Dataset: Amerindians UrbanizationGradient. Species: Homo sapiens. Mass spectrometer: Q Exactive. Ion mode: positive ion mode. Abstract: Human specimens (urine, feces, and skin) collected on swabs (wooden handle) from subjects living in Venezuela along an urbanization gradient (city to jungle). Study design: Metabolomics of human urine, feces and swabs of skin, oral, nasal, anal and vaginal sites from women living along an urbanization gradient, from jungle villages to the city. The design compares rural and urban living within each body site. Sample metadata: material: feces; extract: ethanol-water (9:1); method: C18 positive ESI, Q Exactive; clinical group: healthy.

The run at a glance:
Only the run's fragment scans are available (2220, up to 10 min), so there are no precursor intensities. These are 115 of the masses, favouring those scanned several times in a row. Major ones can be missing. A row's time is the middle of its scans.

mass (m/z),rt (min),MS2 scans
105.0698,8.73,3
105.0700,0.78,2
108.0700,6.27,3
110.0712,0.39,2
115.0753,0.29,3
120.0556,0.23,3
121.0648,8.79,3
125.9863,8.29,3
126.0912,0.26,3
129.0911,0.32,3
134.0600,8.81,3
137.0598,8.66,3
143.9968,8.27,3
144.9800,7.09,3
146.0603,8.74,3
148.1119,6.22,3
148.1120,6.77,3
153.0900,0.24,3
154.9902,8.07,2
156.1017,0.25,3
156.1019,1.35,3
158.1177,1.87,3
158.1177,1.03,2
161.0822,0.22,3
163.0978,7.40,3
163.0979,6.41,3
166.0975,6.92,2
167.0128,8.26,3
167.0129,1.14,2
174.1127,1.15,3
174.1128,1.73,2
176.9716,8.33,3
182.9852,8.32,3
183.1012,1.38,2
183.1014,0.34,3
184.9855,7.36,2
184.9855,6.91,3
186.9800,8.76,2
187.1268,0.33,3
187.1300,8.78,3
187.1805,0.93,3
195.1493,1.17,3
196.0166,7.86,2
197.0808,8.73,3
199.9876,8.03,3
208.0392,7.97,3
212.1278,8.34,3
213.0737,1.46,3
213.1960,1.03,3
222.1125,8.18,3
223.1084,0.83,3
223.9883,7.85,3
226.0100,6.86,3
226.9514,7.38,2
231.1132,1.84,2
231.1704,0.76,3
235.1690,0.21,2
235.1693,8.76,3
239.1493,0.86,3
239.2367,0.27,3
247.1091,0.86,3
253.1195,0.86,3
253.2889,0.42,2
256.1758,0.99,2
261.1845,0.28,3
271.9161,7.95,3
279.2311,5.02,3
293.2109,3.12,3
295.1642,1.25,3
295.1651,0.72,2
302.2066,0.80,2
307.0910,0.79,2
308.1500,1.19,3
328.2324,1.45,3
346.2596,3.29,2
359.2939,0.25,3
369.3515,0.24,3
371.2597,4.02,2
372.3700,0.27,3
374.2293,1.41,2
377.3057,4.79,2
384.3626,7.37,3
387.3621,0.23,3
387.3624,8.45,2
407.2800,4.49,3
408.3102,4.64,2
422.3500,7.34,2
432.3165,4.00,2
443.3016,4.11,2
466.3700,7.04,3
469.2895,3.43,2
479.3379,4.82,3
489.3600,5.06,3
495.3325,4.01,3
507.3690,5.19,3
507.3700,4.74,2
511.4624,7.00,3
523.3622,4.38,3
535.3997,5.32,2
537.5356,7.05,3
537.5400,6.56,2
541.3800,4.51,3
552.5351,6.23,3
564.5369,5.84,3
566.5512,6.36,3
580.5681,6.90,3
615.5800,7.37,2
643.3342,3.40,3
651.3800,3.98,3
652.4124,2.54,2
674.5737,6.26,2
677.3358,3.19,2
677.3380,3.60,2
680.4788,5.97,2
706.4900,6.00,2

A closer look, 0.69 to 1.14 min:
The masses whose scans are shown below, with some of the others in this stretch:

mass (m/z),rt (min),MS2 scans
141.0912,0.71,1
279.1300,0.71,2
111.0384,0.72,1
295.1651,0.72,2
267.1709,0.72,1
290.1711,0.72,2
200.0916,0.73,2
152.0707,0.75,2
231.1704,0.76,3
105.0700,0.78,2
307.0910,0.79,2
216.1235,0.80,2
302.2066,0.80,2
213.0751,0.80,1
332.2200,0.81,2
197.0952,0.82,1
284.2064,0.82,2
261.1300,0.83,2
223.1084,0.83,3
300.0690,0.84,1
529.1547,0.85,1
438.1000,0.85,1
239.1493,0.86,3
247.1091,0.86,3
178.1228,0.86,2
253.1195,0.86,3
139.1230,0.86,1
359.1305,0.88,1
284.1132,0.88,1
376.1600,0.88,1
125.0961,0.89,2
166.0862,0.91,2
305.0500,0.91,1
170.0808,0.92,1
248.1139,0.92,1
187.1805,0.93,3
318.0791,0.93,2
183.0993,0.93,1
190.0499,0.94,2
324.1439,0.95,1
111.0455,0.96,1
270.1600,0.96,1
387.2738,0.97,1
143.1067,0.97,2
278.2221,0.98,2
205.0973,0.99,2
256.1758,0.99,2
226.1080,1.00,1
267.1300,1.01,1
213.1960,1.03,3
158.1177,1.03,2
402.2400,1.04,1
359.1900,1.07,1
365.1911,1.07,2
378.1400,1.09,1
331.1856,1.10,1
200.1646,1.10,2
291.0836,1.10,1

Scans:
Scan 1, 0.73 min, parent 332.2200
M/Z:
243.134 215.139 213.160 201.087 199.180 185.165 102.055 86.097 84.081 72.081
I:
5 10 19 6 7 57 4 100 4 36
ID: Ion C15H30N3O5+, likely [M+H]+ of C15H29N3O5; structure open. Estimated probability 0.96. Class: Polypeptides.
Structure candidates for C15H29N3O5 [M+H]+, most likely first:
- Ile-Ile-Ser, CCC(C)C(N)C(=O)NC(C(=O)NC(CO)C(=O)O)C(C)CC (0.09)
- Ile-Leu-Ser, CCC(C)C(N)C(=O)NC(CC(C)C)C(=O)NC(CO)C(=O)O (0.08)
- Leu-Ile-Ser, CCC(C)C(NC(=O)C(N)CC(C)C)C(=O)NC(CO)C(=O)O (0.07)
- Leu-Leu-Ser, CC(C)CC(N)C(=O)NC(CC(C)C)C(=O)NC(CO)C(=O)O (0.05)
- other (0.71)
Fragment ions:
- 72.081 = C4H10N+
- 84.081 = C5H10N+
- 86.097 = C5H12N+
- 102.055 = C4H8NO2+
- 185.165 = C10H21N2O+
- 199.180 = C11H23N2O+
- 201.087 = C8H13N2O4+
- 213.160 = C11H21N2O2+
- 215.139 = C10H19N2O3+
- 243.134 = C11H19N2O4+

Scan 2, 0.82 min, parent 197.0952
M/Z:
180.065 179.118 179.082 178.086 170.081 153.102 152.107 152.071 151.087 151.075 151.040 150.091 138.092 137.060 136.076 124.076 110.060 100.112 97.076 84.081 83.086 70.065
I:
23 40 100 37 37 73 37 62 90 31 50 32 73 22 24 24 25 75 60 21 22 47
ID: Small ions: 100.112 C6H14N+, 83.086 C6H11+.

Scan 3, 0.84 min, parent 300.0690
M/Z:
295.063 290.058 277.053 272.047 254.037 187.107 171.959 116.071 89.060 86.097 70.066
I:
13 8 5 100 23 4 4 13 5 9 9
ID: Small ions: 116.071 C5H10NO2+, 89.060 C4H9O2+, 86.097 C5H12N+, 70.066 C4H8N+.

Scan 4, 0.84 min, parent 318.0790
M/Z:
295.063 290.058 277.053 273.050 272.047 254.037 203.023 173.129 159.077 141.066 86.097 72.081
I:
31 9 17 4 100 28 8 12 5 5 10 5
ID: Small ions: 141.066 C6H9N2O2+, 86.097 C5H12N+, 72.081 C4H10N+.

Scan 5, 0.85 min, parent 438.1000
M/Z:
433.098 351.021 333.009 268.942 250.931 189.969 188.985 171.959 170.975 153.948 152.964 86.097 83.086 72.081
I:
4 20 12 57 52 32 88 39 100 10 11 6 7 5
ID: Small ions: 86.097 C5H12N+, 83.086 C6H11+, 72.081 C4H10N+.

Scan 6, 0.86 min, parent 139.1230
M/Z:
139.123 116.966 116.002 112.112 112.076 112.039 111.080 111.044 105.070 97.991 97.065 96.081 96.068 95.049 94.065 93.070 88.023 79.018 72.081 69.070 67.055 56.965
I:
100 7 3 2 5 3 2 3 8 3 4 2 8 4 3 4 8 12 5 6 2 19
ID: Ion C8H15N2+, likely [M+H]+ of C8H14N2; structure open.

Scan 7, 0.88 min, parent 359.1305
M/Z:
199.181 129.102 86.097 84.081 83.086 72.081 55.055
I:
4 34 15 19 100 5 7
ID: Small ions: 86.097 C5H12N+, 84.081 C5H10N+, 83.086 C6H11+, 55.055 C4H7+. Possible markers: 84.081 (lysine or pipecolate immonium).

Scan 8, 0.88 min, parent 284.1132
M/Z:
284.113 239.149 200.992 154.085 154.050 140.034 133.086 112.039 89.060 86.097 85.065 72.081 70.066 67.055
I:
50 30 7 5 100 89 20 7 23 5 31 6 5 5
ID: Ion formula probably C13H18NO6+. Estimated probability 0.76.
Fragment ions:
- 67.055 = C5H7+
- 70.066 = C4H8N+
- 72.081 = C4H10N+
- 85.065 = C5H9O+
- 86.097 = C5H12N+
- 89.060 = C4H9O2+
- 112.039 = C5H6NO2+
- 133.086 = C6H13O3+
- 140.034 = C6H6NO3+
- 154.050 = C7H8NO3+
- 284.113 = C13H18NO6+ (precursor)

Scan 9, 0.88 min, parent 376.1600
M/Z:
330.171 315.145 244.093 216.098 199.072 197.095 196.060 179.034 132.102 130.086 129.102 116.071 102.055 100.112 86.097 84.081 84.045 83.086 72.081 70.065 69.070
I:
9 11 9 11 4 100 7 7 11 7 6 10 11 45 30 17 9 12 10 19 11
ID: The ion is C16H26NO9+. A better scan would help confirm this. Estimated probability 0.97.
Fragment ions:
- 69.070 = C5H9+
- 83.086 = C6H11+
- 179.034 = C9H7O4+
- 196.060 = C9H10NO4+
- 197.095 = C14H13O+
- 315.145 = C15H23O7+

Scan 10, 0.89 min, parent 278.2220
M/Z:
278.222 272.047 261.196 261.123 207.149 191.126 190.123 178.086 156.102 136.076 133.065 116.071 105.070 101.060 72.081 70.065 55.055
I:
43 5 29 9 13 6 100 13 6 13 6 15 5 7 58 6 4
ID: Ion C16H28N3O+, likely [M+H]+ of C16H27N3O; structure open. Estimated probability 0.90.
Structure candidates for C16H27N3O [M+H]+, most likely first:
- NCCCCNCCCNC(=O)CCc1ccccc1 (in silico) (0.14)
- CCc1ccc(C(=O)NCCCNCCCCN)cc1 (in silico) (0.05)
- NCCCNCCCCNC(=O)CCc1ccccc1 (in silico) (0.03)
- other (0.78)
Fragment ions:
- 55.055 = C4H7+
- 70.065 = C4H8N+
- 72.081 = C4H10N+
- 105.070 = C8H9+
- 133.065 = C9H9O+
- 136.076 = C8H10NO+
- 190.123 = C12H16NO+
- 207.149 = C12H19N2O+
- 261.196 = C16H25N2O+
- 278.222 = C16H28N3O+ (precursor)

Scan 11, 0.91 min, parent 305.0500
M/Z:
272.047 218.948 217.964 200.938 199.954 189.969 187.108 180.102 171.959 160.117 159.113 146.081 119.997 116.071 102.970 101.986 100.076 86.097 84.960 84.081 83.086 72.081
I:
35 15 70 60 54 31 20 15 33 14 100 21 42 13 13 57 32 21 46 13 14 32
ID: Small ions: 86.097 C5H12N+, 84.081 C5H10N+, 83.086 C6H11+, 72.081 C4H10N+. Possible markers: 86.097 (leucine or isoleucine immonium).

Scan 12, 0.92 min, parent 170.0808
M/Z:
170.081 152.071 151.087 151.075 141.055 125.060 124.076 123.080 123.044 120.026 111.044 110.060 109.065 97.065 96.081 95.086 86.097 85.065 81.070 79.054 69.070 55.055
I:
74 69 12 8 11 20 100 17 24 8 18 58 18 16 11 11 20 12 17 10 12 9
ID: The ion is C8H12NO3+. Estimated probability 1.00.
Fragment ions:
- 55.055 = C4H7+
- 69.070 = C5H9+
- 79.054 = C6H7+
- 81.070 = C6H9+
- 85.065 = C5H9O+
- 86.097 = C5H12N+
- 95.086 = C7H11+
- 96.081 = C6H10N+
- 97.065 = C6H9O+
- 109.065 = C7H9O+
- 110.060 = C6H8NO+
- 111.044 = C6H7O2+
- 123.044 = C7H7O2+
- 124.076 = C7H10NO+
- 125.060 = C7H9O2+
- 141.055 = C7H9O3+
- 152.071 = C8H10NO2+
- 170.081 = C8H12NO3+ (precursor)

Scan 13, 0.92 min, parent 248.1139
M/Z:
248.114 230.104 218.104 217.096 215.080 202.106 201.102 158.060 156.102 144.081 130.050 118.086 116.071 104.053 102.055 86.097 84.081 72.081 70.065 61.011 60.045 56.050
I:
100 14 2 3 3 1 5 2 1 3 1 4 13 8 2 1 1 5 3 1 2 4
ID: Ion formula probably C11H14N5O2+. Estimated probability 0.54.
Fragment ions:
- 56.050 = C3H6N+
- 60.045 = C2H6NO+
- 70.065 = C4H8N+
- 72.081 = C4H10N+
- 84.081 = C5H10N+
- 102.055 = C4H8NO2+
- 116.071 = C5H10NO2+
- 215.080 = C10H9N5O+•
- 217.096 = C10H11N5O+•
- 218.104 = C10H12N5O+
- 230.104 = C11H12N5O+
- 248.114 = C11H14N5O2+ (precursor)

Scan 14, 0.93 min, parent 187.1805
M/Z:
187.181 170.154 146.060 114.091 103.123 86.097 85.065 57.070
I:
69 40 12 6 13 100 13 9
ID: The ion is C10H23N2O+. Estimated probability 1.00.
Fragment ions:
- 57.070 = C4H9+
- 85.065 = C5H9O+
- 86.097 = C5H12N+
- 103.123 = C5H15N2+
- 114.091 = C6H12NO+
- 170.154 = C10H20NO+
- 187.181 = C10H23N2O+ (precursor)

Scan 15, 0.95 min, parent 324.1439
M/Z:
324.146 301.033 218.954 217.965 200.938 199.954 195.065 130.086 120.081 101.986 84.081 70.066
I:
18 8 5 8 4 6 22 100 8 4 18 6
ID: Ion C16H22NO6+, likely [M+H]+ of C16H21NO6; structure open. Estimated probability 0.77.
Fragment ions:
- 70.066 = C4H8N+
- 84.081 = C5H10N+
- 120.081 = C8H10N+
- 130.086 = C6H12NO2+
- 195.065 = C10H11O4+
- 324.146 = C16H22NO6+ (precursor)

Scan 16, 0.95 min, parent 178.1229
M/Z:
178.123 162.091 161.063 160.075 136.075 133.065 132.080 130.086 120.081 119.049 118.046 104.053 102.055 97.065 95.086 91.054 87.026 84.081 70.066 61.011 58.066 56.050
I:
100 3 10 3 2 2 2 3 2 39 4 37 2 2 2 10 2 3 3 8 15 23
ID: The ion is C11H16NO+. Estimated probability 0.99.
Structure candidates for C11H16NO [M]+, most likely first:
- trimethyl(phenacyl)azanium, C[N+](C)(C)CC(=O)c1ccccc1 (0.24)
- (2-formylphenyl)methyl-trimethylazanium, C[N+](C)(C)Cc1ccccc1C=O (0.14)
- other (0.62)
Fragment ions:
- 56.050 = C3H6N+
- 58.066 = C3H8N+
- 70.066 = C4H8N+
- 84.081 = C5H10N+
- 91.054 = C7H7+
- 95.086 = C7H11+
- 97.065 = C6H9O+
- 119.049 = C8H7O+
- 120.081 = C8H10N+
- 132.080 = C9H10N+
- 133.065 = C9H9O+
- 136.075 = C8H10NO+
- 162.091 = C10H12NO+
- 178.123 = C11H16NO+ (precursor)

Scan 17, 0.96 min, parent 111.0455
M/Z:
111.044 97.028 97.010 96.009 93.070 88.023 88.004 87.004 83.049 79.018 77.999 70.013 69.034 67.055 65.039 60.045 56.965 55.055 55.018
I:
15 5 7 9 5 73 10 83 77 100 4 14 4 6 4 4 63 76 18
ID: The ion is C6H7O2+. Estimated probability 0.92.
Fragment ions:
- 55.018 = C3H3O+
- 55.055 = C4H7+
- 65.039 = C5H5+
- 67.055 = C5H7+
- 69.034 = C4H5O+
- 79.018 = C5H3O+
- 83.049 = C5H7O+
- 97.028 = C5H5O2+
- 111.044 = C6H7O2+ (precursor)

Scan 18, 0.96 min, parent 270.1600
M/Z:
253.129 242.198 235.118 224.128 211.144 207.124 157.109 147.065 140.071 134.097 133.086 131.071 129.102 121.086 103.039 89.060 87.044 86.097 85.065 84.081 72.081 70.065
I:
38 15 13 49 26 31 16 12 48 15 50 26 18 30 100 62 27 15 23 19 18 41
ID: Small ions: 134.097 C9H12N+, 86.097 C5H12N+, 84.081 C5H10N+, 72.081 C4H10N+, 70.065 C4H8N+. Possible markers: 84.081 (lysine or pipecolate immonium), 70.065 (proline immonium).

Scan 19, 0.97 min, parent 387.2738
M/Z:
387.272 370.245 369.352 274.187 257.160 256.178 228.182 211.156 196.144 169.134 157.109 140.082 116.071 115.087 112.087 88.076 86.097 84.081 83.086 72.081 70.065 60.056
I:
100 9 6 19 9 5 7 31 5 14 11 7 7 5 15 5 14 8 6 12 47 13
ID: Ion C17H35N6O4+, likely [M+H]+ of C17H34N6O4; structure open. Estimated probability 0.95.
Structure candidates for C17H34N6O4 [M+H]+, most likely first:
- Arg-Val-Ile, CCC(C)C(NC(=O)C(NC(=O)C(N)CCCN=C(N)N)C(C)C)C(=O)O (0.17)
- Arg-Val-Leu, CC(C)CC(NC(=O)C(NC(=O)C(N)CCCN=C(N)N)C(C)C)C(=O)O (0.09)
- other (0.74)
Fragment ions:
- 70.065 = C4H8N+
- 72.081 = C4H10N+
- 83.086 = C6H11+
- 84.081 = C5H10N+
- 86.097 = C5H12N+
- 88.076 = C4H10NO+
- 112.087 = C5H10N3+
- 115.087 = C5H11N2O+
- 116.071 = C5H10NO2+
- 140.082 = C6H10N3O+
- 157.109 = C6H13N4O+
- 169.134 = C9H17N2O+
- 196.144 = C10H18N3O+
- 211.156 = C10H19N4O+
- 228.182 = C10H22N5O+
- 256.178 = C11H22N5O2+
- 257.160 = C11H21N4O3+
- 274.187 = C11H24N5O3+
- 370.245 = C17H32N5O4+
- 387.272 = C17H35N6O4+ (precursor)

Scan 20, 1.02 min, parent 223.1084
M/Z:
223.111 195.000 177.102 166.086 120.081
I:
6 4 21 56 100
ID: [M+H]+ of Glycyl-L-phenylalanine (C11H14N2O3); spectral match. NCC(=O)NC(Cc1ccccc1)C(=O)O.
Fragment ions:
- 120.081 = C8H10N+ phenylalanine immonium
- 166.086 = C9H12NO2+
- 177.102 = C10H13N2O+

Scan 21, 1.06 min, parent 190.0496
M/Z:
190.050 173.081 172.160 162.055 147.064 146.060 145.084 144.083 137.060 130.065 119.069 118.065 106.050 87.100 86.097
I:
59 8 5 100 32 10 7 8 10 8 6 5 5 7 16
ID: Ion C10H8NO3+, likely [M+H]+ of C10H7NO3; structure open. Estimated probability 0.99.
Structure candidates for C10H7NO3 [M+H]+, most likely first:
- Kynurenic acid, O=C(O)c1cc(=O)c2ccccc2[nH]1 (0.10)
- 8-hydroxy-2-quinolinecarboxylic acid, O=C(O)c1ccc2cccc(O)c2n1 (0.04)
- other (0.86)
Fragment ions:
- 118.065 = C8H8N+
- 146.060 = C9H8NO+
- 162.055 = C9H8NO2+
- 190.050 = C10H8NO3+ (precursor)

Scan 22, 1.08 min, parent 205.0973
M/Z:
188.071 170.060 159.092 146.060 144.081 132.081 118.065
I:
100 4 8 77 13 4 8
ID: Level 2: Tryptophan | C11H12N2O2 | [M+H]+ | c1cccc2[nH]cc(CC(N)C(=O)O)c12 Could also be O=C(O)CNCc1c[nH]c2ccccc12.
Fragment ions:
- 118.065 = C8H8N+
- 132.081 = C9H10N+
- 144.081 = C10H10N+
- 146.060 = C9H8NO+
- 159.092 = C10H11N2+
- 170.060 = C11H8NO+
- 188.071 = C11H10NO2+

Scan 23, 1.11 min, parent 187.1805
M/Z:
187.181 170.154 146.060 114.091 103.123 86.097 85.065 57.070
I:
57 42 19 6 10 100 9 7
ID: The ion is C10H23N2O+. Estimated probability 1.00.
Fragment ions:
- 57.070 = C4H9+
- 85.065 = C5H9O+
- 86.097 = C5H12N+
- 103.123 = C5H15N2+
- 114.091 = C6H12NO+
- 170.154 = C10H20NO+
- 187.181 = C10H23N2O+ (precursor)

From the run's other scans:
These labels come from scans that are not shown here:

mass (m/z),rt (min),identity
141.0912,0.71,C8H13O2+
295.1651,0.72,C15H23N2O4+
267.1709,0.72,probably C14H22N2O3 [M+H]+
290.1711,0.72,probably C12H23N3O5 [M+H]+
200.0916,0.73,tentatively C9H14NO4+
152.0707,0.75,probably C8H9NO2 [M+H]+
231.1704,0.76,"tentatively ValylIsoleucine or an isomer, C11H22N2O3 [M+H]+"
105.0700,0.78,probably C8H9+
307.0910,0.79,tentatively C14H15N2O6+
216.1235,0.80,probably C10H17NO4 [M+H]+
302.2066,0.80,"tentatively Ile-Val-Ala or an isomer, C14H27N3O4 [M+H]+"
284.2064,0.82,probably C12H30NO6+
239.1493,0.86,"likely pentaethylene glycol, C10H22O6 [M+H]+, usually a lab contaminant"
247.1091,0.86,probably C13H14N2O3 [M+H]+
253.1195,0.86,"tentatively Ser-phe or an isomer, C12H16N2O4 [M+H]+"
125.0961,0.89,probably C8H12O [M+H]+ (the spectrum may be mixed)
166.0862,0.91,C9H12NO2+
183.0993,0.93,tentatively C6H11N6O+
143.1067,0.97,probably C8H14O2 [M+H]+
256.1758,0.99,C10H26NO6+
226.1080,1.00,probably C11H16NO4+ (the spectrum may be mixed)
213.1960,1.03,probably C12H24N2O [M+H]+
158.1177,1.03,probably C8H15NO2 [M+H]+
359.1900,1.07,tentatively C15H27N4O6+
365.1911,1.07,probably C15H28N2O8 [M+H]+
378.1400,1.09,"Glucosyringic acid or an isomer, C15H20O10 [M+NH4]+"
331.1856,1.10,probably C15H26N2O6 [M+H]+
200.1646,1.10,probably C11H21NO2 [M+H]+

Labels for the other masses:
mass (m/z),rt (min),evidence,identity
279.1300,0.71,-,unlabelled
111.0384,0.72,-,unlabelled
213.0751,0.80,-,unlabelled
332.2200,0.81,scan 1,probably C15H29N3O5 [M+H]+
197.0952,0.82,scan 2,unlabelled
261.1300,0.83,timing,"probably [M+Na]+ of the molecule that gives 239.1493 (likely pentaethylene glycol), usually a lab contaminant"
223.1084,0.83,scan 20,"putatively Glycyl-L-phenylalanine, C11H14N2O3 [M+H]+"
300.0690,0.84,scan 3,unlabelled
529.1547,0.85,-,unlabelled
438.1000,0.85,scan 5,unlabelled
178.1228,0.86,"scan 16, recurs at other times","C11H16NO+ (perhaps background, or a peak's tail)"
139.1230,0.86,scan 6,probably C8H14N2 [M+H]+
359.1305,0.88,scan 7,unlabelled
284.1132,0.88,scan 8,tentatively C13H18NO6+
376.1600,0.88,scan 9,probably C16H26NO9+
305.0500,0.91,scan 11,unlabelled
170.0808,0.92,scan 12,C8H12NO3+
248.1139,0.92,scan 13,tentatively C11H14N5O2+
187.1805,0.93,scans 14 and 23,C10H23N2O+
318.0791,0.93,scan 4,unlabelled
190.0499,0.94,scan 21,probably C10H7NO3 [M+H]+
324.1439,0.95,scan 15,probably C16H21NO6 [M+H]+
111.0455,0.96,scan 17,C6H7O2+
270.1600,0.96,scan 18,unlabelled
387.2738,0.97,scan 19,probably C17H34N6O4 [M+H]+
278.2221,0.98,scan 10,probably C16H27N3O [M+H]+
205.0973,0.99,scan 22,"putatively Tryptophan or an isomer, C11H12N2O2 [M+H]+"
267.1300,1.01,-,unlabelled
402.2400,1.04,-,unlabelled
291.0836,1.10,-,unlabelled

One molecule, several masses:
- At 0.86 min, 2 masses probably come from one molecule, likely pentaethylene glycol (C10H22O6), usually a lab contaminant: 239.1493 [M+H]+ and 261.1300 [M+Na]+.